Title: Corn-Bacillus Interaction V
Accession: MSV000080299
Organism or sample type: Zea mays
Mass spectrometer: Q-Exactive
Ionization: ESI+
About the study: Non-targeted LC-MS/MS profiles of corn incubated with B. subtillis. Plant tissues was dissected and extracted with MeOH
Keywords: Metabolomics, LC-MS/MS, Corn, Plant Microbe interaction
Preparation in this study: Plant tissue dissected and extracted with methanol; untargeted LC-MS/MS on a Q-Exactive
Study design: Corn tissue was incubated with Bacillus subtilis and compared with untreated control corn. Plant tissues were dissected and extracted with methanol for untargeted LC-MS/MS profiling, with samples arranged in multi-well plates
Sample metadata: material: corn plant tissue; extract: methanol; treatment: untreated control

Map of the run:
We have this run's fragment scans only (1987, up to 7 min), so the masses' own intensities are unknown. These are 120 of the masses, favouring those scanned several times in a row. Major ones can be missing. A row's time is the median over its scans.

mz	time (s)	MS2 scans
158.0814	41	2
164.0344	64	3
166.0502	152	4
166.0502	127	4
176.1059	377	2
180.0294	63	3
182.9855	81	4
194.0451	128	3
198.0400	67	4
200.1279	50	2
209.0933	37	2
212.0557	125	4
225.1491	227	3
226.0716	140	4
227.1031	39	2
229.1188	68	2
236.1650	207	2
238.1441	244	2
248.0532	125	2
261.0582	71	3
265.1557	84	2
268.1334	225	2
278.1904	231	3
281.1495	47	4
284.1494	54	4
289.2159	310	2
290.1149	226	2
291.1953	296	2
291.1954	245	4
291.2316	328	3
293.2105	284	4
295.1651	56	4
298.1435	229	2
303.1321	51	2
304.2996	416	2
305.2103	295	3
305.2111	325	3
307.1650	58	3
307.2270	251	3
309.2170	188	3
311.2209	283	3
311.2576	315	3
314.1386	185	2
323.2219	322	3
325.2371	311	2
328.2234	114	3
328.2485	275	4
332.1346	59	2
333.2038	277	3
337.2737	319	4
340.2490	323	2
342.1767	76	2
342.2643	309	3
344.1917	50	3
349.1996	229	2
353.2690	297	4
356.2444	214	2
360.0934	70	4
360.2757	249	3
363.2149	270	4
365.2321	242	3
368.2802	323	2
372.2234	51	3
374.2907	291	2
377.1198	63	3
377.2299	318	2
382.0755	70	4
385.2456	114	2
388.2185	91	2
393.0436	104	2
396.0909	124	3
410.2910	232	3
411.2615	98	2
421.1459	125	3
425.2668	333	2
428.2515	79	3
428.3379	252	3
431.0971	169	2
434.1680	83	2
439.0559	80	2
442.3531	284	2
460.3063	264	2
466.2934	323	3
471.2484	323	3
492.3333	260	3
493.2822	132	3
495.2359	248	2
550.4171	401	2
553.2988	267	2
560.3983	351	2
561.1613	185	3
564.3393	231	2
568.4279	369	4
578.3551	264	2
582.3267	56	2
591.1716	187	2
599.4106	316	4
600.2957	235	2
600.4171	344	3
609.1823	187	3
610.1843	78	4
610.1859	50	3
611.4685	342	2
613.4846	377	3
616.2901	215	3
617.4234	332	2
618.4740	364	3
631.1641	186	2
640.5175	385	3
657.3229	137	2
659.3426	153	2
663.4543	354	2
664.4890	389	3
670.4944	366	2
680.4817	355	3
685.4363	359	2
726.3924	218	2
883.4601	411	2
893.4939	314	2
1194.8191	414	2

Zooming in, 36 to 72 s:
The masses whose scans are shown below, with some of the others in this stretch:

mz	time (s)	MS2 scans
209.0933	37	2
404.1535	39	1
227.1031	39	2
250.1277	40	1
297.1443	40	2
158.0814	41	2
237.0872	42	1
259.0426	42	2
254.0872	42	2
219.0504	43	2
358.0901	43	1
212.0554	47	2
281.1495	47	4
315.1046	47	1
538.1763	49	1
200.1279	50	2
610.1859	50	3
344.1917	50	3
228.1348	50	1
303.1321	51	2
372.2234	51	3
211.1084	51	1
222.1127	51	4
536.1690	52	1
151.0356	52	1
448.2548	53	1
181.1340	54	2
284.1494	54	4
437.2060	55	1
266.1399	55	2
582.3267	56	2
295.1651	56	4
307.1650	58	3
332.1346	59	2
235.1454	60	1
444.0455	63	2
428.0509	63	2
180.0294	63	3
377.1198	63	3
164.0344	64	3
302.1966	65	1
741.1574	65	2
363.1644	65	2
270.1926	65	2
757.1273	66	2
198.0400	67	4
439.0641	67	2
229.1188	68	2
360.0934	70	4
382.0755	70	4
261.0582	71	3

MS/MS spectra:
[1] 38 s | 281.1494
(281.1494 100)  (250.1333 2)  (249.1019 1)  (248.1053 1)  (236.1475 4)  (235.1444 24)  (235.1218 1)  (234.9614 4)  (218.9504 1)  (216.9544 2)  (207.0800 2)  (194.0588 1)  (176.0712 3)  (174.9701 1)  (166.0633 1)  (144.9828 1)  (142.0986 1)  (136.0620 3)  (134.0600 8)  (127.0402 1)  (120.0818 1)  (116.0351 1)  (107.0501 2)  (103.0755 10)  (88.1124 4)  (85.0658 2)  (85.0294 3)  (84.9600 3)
Ion formula probably C14H21N2O4+.
Peak assignments: 281.1494 C14H21N2O4+ precursor | 235.1444 C13H19N2O2+ | 176.0712 C10H10NO2+ | 134.0600 C8H8NO+ | 120.0818 C8H10N+ | 107.0501 C7H7O+ | 103.0755 C5H11O2+ | 88.1124 C5H14N+ | 85.0658 C5H9O+ | 85.0294 C4H5O2+

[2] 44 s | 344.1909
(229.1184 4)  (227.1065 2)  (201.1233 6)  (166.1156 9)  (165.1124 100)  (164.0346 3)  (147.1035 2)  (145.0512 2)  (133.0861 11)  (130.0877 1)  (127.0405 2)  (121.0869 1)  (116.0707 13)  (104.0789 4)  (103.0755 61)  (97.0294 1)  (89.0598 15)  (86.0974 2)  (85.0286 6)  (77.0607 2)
Ion C13H30NO9+, likely [M+NH4]+ of C13H26O9; structure open. Class: Organooxygen compounds.
Peak assignments: 165.1124 C7H17O4+ | 133.0861 C6H13O3+ | 103.0755 C5H11O2+ | 89.0598 C4H9O2+ | 85.0286 C4H5O2+
Chance of each structure for C13H26O9 [M+NH4]+: COCCOCCOCCOC1OC(CO)C(O)C(O)C1O (in silico): 0.20 | none of these: 0.80

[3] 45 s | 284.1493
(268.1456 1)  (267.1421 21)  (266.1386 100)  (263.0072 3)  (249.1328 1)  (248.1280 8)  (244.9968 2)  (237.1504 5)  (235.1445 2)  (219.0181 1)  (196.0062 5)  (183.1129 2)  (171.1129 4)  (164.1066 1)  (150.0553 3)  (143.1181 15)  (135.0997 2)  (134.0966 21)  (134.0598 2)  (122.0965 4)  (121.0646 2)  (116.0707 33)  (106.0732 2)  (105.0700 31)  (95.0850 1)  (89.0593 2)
Ion C14H22NO5+, likely [M+H]+ of C14H21NO5; structure open.
Peak assignments: 266.1386 C14H20NO4+ | 248.1280 C14H18NO3+ | 134.0966 C9H12N+ | 116.0707 C5H10NO2+ | 105.0700 C8H9+
Chance of each structure for C14H21NO5 [M+H]+: 3,4,5,6-tetrahydroxy-2-(2-phenylethylamino)hexanal, O=CC(NCCc1ccccc1)C(O)C(O)C(O)CO: 0.14 | OCC1OC(O)(CNCCc2ccccc2)C(O)C1O (in silico): 0.05 | OC1COC(O)(CNCCc2ccccc2)C(O)C1O (in silico): 0.05 | OCC1(O)OC(CNCCc2ccccc2)C(O)C1O: 0.03 | none of these: 0.73

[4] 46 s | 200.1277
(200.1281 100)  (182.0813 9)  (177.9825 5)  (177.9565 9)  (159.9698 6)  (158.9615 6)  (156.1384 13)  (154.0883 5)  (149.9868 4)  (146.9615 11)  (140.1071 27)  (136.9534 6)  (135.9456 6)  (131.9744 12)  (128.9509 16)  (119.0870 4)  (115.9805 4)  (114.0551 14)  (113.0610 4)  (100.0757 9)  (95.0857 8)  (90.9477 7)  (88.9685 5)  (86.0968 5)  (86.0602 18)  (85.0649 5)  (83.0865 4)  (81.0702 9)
Ion C10H18NO3+, likely [M+H]+ of C10H17NO3; structure open.

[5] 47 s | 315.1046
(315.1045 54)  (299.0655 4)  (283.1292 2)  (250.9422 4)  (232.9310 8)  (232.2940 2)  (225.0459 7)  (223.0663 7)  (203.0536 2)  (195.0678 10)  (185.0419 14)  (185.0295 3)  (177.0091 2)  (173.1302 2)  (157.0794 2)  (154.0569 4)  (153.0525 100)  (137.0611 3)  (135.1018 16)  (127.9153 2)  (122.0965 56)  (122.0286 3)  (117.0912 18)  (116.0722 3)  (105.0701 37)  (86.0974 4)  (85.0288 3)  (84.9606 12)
Ion formula probably C12H20NaO8+.
Peak assignments: 315.1045 C12H20NaO8+ precursor | 185.0419 C6H10NaO5+ | 153.0525 C6H10NaO3+ | 135.1018 C6H15O3+ | 117.0912 C6H13O2+ | 105.0701 C8H9+

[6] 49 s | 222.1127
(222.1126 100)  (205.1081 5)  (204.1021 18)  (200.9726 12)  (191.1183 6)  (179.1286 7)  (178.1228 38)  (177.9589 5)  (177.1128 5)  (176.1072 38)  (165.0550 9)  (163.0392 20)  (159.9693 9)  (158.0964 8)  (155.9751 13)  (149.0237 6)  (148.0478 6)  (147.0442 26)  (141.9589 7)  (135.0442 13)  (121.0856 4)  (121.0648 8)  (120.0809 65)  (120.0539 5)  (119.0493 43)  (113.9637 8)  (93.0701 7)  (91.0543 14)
Ion C12H16NO3+, likely [M+H]+ of C12H15NO3; structure open.
Peak assignments: 222.1126 C12H16NO3+ precursor | 204.1021 C12H14NO2+ | 178.1228 C11H16NO+ | 176.1072 C11H14NO+ | 165.0550 C9H9O3+ | 163.0392 C9H7O3+ | 158.0964 C11H12N+ | 149.0237 C8H5O3+ | 147.0442 C9H7O2+ | 135.0442 C8H7O2+ | 121.0648 C8H9O+ | 120.0809 C8H10N+ | 119.0493 C8H7O+ | 93.0701 C7H9+ | 91.0543 C7H7+

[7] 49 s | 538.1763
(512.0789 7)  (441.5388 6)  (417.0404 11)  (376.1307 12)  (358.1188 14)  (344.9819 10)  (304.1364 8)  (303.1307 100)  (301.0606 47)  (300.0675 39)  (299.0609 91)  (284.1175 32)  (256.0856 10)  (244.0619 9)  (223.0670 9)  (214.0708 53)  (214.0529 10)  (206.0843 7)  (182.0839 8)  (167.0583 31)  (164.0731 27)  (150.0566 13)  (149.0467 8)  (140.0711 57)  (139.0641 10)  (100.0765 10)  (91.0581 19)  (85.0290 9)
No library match. No formula scored well. Losses from the precursor: C12H20O10 to 214.0708. By mass alone: 140.0711 C7H10NO2+, 100.0765 C5H10NO+, 85.0290 C4H5O2+.

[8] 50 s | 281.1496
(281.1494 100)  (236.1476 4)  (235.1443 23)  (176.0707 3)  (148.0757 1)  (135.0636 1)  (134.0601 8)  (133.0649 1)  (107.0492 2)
Ion formula probably C14H21N2O4+. Class: Carboxylic acids and derivatives.
Peak assignments: 281.1494 C14H21N2O4+ precursor | 235.1443 C13H19N2O2+ | 176.0707 C10H10NO2+ | 134.0601 C8H8NO+ | 133.0649 C9H9O+ | 107.0492 C7H7O+
Chance of each structure for C14H20N2O4 [M+H]+: CCC(C)C(N=Cc1c(CO)cnc(C)c1O)C(=O)O: 0.17 | Val-Tyr, CC(C)C(N)C(=O)NC(Cc1ccc(O)cc1)C(=O)O: 0.03 | none of these: 0.80

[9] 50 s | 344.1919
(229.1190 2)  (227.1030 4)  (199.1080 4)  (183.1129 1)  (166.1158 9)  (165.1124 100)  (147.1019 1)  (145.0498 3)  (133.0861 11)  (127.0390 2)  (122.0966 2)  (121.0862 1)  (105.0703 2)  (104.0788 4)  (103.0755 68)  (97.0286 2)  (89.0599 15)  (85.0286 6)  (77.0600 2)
Ion C13H30NO9+, likely [M+NH4]+ of C13H26O9; structure open. Class: Organooxygen compounds.
Peak assignments: 165.1124 C7H17O4+ | 133.0861 C6H13O3+ | 103.0755 C5H11O2+ | 89.0599 C4H9O2+ | 85.0286 C4H5O2+
Chance of each structure for C13H26O9 [M+NH4]+: COCCOCCOCCOC1OC(CO)C(O)C(O)C1O (in silico): 0.20 | none of these: 0.80

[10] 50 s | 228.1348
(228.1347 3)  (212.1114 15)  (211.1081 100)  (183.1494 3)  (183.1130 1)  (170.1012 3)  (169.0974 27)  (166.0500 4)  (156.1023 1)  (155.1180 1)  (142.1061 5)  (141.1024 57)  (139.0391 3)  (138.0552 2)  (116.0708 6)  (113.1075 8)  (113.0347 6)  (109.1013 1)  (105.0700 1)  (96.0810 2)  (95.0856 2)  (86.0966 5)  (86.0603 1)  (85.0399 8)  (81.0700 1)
Ion C10H18N3O3+, likely [M+H]+ of C10H17N3O3; structure open. Class: Carboxylic acids and derivatives.
Peak assignments: 228.1347 C10H18N3O3+ precursor | 211.1081 C10H15N2O3+ | 169.0974 C8H13N2O2+ | 141.1024 C7H13N2O+ | 116.0708 C5H10NO2+ | 113.1075 C6H13N2+ | 113.0347 C4H5N2O2+ | 86.0966 C5H12N+ | 85.0399 C3H5N2O+
Chance of each structure for C10H17N3O3 [M+H]+: Cordycedipeptide A, CCC(C)C1NC(=O)C(CC(N)=O)NC1=O: 0.39 | CC(C)CC1NC(=O)C(CC(N)=O)NC1=O: 0.20 | none of these: 0.41

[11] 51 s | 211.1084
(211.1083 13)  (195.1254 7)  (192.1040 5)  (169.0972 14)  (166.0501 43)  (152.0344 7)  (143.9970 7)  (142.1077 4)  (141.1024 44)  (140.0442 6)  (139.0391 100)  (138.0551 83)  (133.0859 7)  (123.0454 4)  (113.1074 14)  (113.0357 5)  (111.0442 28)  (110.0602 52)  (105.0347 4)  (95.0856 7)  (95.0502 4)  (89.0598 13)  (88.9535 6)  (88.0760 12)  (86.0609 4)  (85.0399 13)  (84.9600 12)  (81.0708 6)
Appears at about the same time as scan 10, and together they fit one molecule, C10H17N3O3, as [M+H]+ there and [M+H-NH3]+ here. The ion is then C10H15N2O3+.
Peak assignments: 211.1083 C10H15N2O3+ precursor | 169.0972 C8H13N2O2+ | 166.0501 C8H8NO3+ | 152.0344 C7H6NO3+ | 141.1024 C7H13N2O+ | 139.0391 C7H7O3+ | 138.0551 C7H8NO2+ | 133.0859 C6H13O3+ | 113.1074 C6H13N2+ | 111.0442 C6H7O2+ | 110.0602 C6H8NO+ | 95.0856 C7H11+ | 95.0502 C6H7O+ | 89.0598 C4H9O2+ | 88.0760 C4H10NO+ | 85.0399 C3H5N2O+ | 81.0708 C6H9+

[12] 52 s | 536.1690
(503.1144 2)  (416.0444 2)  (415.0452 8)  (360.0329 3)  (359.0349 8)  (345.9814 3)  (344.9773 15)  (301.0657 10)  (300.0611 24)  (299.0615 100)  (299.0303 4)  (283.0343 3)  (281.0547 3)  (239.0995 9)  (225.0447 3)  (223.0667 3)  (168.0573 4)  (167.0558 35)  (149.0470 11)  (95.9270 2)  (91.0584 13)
Likely siloxane background ion.

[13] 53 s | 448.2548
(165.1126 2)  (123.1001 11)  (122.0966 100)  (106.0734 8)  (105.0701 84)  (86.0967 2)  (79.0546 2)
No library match. Formula candidates: C21H38NO9+, score 0.66. The first would be C21H34O9 as [M+NH4]+. By mass alone: 122.0966 C8H12N+, 105.0701 C8H9+.

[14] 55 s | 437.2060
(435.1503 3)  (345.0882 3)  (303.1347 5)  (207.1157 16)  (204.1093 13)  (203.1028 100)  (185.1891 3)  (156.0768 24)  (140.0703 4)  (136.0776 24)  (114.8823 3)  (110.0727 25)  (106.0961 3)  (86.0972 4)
Ion C20H29N4O7+, likely [M+H]+ of C20H28N4O7; structure open. Class: Polypeptides.
Peak assignments: 303.1347 C16H19N2O4+ | 203.1028 C8H15N2O4+ | 156.0768 C6H10N3O2+ | 140.0703 C7H10NO2+ | 86.0972 C5H12N+
Chance of each structure for C20H28N4O7 [M+H]+: CC(NC(=O)C(N)Cc1ccc(O)cc1)C(=O)N1CCCC1C(=O)NC(CO)C(=O)O (in silico): 0.14 | CC(N)C(=O)NC(Cc1ccc(O)cc1)C(=O)N1CCCC1C(=O)NC(CO)C(=O)O (in silico): 0.03 | none of these: 0.83

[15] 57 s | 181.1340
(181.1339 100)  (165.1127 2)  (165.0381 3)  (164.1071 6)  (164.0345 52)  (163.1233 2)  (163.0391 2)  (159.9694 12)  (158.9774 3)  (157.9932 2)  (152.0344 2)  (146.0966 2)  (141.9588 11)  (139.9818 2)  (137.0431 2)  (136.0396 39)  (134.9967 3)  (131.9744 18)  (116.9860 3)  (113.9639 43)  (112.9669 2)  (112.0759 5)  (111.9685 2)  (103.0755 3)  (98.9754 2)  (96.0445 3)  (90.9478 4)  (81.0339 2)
Ion formula probably C10H17N2O+. The call may need more than this one scan. Some main peaks are unassigned, so the spectrum may be mixed.

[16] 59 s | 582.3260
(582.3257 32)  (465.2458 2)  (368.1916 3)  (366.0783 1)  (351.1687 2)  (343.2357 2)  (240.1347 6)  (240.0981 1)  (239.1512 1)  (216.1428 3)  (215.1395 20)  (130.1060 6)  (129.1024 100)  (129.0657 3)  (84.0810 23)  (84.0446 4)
Ion C26H44N7O8+, likely [M+H]+ of C26H43N7O8; structure open.
Peak assignments: 582.3257 C26H44N7O8+ precursor | 240.1347 C11H18N3O3+ | 215.1395 C10H19N2O3+ | 129.1024 C6H13N2O+ | 84.0810 C5H10N+ | 84.0446 C4H6NO+
Chance of each structure for C26H43N7O8 [M+H]+: CC(C)C(NC(=O)C1CCCN1C(=O)C(CCCCN)NC(=O)C(CCC(N)=O)NC(=O)C1CCC(=O)N1)C(=O)O (in silico): 0.21 | none of these: 0.79

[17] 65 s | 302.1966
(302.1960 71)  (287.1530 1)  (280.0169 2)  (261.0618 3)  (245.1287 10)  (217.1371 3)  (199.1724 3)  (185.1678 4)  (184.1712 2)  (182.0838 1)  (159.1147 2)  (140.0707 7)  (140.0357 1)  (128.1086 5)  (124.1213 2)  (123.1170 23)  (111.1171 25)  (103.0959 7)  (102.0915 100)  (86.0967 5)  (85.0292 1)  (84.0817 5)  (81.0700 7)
[M+H]+ of C15H27NO5; best candidate, uncertain: CC1(C)CC(OC(=O)CCC(=O)O)CC(C)(C)N1CCO.
Peak assignments: 302.1960 C15H28NO5+ precursor | 140.0707 C7H10NO2+ | 123.1170 C9H15+ | 111.1171 C8H15+ | 102.0915 C5H12NO+ | 86.0967 C5H12N+ | 84.0817 C5H10N+ | 81.0700 C6H9+
Chance of each structure for C15H27NO5 [M+H]+: CC1(C)CC(OC(=O)CCC(=O)O)CC(C)(C)N1CCO: 0.62 | CC1(C)CC(O)CC(C)(C)N1CCOC(=O)CCC(=O)O: 0.05 | CCON1C(C)(C)CC(OC(=O)CCC(=O)O)CC1(C)C: 0.04 | CC(O)N1C(C)(C)CC(OC(=O)CCC(=O)O)CC1(C)C: 0.03 | none of these: 0.26

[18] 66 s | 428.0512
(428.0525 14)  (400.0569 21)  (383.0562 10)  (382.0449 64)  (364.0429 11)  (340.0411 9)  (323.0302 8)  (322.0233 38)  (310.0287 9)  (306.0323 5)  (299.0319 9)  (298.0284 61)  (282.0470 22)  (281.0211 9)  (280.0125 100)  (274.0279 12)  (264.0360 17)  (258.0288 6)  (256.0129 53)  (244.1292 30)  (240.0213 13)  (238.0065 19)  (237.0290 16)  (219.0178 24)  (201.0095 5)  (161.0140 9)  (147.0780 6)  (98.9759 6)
Likely metal adduct ion.

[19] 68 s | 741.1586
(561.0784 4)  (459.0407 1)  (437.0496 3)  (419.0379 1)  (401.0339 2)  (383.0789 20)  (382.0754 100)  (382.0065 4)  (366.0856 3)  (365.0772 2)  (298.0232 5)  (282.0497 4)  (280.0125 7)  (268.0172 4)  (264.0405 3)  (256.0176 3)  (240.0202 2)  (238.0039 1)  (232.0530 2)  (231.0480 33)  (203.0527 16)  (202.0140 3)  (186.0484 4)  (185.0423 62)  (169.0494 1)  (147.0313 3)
Ion C28H34N2NaO20+, likely [2M+Na]+ of C14H17NO10; structure open. This ion alone may not settle the call.
Peak assignments: 231.0480 C7H12NaO7+ | 203.0527 C6H12NaO6+ | 185.0423 C6H10NaO5+

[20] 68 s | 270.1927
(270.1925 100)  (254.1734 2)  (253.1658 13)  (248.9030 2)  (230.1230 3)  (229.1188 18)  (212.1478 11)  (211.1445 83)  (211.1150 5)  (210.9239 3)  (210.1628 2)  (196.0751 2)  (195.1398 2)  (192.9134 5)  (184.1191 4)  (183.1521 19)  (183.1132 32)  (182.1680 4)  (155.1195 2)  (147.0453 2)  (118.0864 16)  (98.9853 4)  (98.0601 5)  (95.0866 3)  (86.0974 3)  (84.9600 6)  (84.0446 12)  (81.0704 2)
Ion C12H24N5O2+, likely [M+H]+ of C12H23N5O2; structure open. Class: Carboxylic acids and derivatives.
Peak assignments: 270.1925 C12H24N5O2+ precursor | 253.1658 C12H21N4O2+ | 211.1445 C11H19N2O2+ | 183.1132 C9H15N2O2+ | 118.0864 C5H12NO2+ | 98.0601 C5H8NO+ | 95.0866 C7H11+ | 86.0974 C5H12N+ | 84.0446 C4H6NO+
Chance of each structure for C12H23N5O2 [M+H]+: cyclo(L-Leu-Arg), CC(C)CC1NC(=O)C(CCCNC(=N)N)NC1=O: 0.50 | CCC(C)C1NC(=O)C(CCCNC(=N)N)NC1=O (in silico): 0.06 | none of these: 0.44

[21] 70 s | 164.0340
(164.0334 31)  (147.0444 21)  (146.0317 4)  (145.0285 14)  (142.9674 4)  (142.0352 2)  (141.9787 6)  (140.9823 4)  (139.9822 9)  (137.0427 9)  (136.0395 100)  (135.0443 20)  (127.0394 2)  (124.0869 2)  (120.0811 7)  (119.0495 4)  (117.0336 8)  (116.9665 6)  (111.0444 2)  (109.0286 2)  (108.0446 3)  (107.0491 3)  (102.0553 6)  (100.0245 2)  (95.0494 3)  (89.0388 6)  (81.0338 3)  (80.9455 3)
The ion is C8H6NO3+. This scan alone may not settle the call.
Peak assignments: 164.0334 C8H6NO3+ precursor | 136.0395 C7H6NO2+ | 89.0388 C7H5+
Chance of each structure for C8H5NO3 [M+H]+: 6-hydroxy-1,3-benzoxazole-2-carbaldehyde, O=Cc1nc2ccc(O)cc2o1: 0.20 | 5-hydroxy-1,3-benzoxazole-2-carbaldehyde, O=Cc1nc2cc(O)ccc2o1: 0.10 | none of these: 0.70

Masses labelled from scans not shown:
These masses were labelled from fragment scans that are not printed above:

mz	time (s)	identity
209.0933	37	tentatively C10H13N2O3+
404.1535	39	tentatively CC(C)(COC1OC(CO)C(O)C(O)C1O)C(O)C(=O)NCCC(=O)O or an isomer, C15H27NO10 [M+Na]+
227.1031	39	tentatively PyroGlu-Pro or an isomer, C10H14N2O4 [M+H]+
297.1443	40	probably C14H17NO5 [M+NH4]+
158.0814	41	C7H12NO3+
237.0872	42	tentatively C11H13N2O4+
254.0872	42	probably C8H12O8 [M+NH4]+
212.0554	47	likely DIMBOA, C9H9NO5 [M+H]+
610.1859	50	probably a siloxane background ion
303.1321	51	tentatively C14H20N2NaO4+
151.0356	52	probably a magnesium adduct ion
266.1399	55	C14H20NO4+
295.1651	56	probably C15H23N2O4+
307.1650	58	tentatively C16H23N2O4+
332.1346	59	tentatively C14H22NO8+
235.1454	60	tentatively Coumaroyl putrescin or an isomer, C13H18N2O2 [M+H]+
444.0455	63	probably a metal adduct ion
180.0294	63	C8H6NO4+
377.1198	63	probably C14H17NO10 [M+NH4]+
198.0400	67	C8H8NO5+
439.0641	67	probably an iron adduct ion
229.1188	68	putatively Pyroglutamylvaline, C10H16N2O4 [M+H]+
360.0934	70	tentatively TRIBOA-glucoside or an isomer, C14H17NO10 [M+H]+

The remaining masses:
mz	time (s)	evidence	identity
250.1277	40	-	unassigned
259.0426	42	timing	probably [M+Na]+ of the molecule that gives 254.0872 (C8H12O8)
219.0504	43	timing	probably [M+H-H2O]+ of the molecule that gives 254.0872 (C8H12O8)
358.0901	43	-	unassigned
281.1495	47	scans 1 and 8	tentatively C14H21N2O4+
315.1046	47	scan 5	tentatively C12H20NaO8+
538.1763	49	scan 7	unassigned
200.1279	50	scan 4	probably C10H17NO3 [M+H]+
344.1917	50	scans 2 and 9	probably C13H26O9 [M+NH4]+
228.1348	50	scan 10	probably C10H17N3O3 [M+H]+
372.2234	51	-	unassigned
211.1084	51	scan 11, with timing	probably [M+H-NH3]+ of the molecule that gives 228.1348 (C10H17N3O3)
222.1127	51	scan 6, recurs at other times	probably C12H15NO3 [M+H]+ (perhaps background, or a peak's tail)
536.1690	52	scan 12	probably a siloxane background ion
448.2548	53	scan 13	unassigned
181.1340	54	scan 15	tentatively C10H17N2O+ (the spectrum may be mixed)
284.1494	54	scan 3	probably C14H21NO5 [M+H]+
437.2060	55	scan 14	probably C20H28N4O7 [M+H]+
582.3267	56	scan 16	probably C26H43N7O8 [M+H]+
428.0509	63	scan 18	probably a metal adduct ion
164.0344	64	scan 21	probably C8H6NO3+
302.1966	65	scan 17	tentatively CC1(C)CC(OC(=O)CCC(=O)O)CC(C)(C)N1CCO, C15H27NO5 [M+H]+, usually a lab contaminant
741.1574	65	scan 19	probably C14H17NO10 [2M+Na]+
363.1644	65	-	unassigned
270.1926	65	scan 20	probably C12H23N5O2 [M+H]+
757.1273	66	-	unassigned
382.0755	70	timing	probably [M+Na]+ of the molecule that gives 360.0934 (tentatively TRIBOA-glucoside or an isomer)
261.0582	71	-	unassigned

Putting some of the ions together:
- At 42 s, 3 masses probably come from one molecule, C8H12O8: 254.0872 [M+NH4]+, 259.0426 [M+Na]+ and 219.0504 [M+H-H2O]+.
- At 50 s, 2 masses probably come from one molecule, C10H17N3O3: 228.1348 [M+H]+ and 211.1084 [M+H-NH3]+.
- At 70 s, 2 masses probably come from one molecule, tentatively TRIBOA-glucoside or an isomer (C14H17NO10): 360.0934 [M+H]+ and 382.0755 [M+Na]+.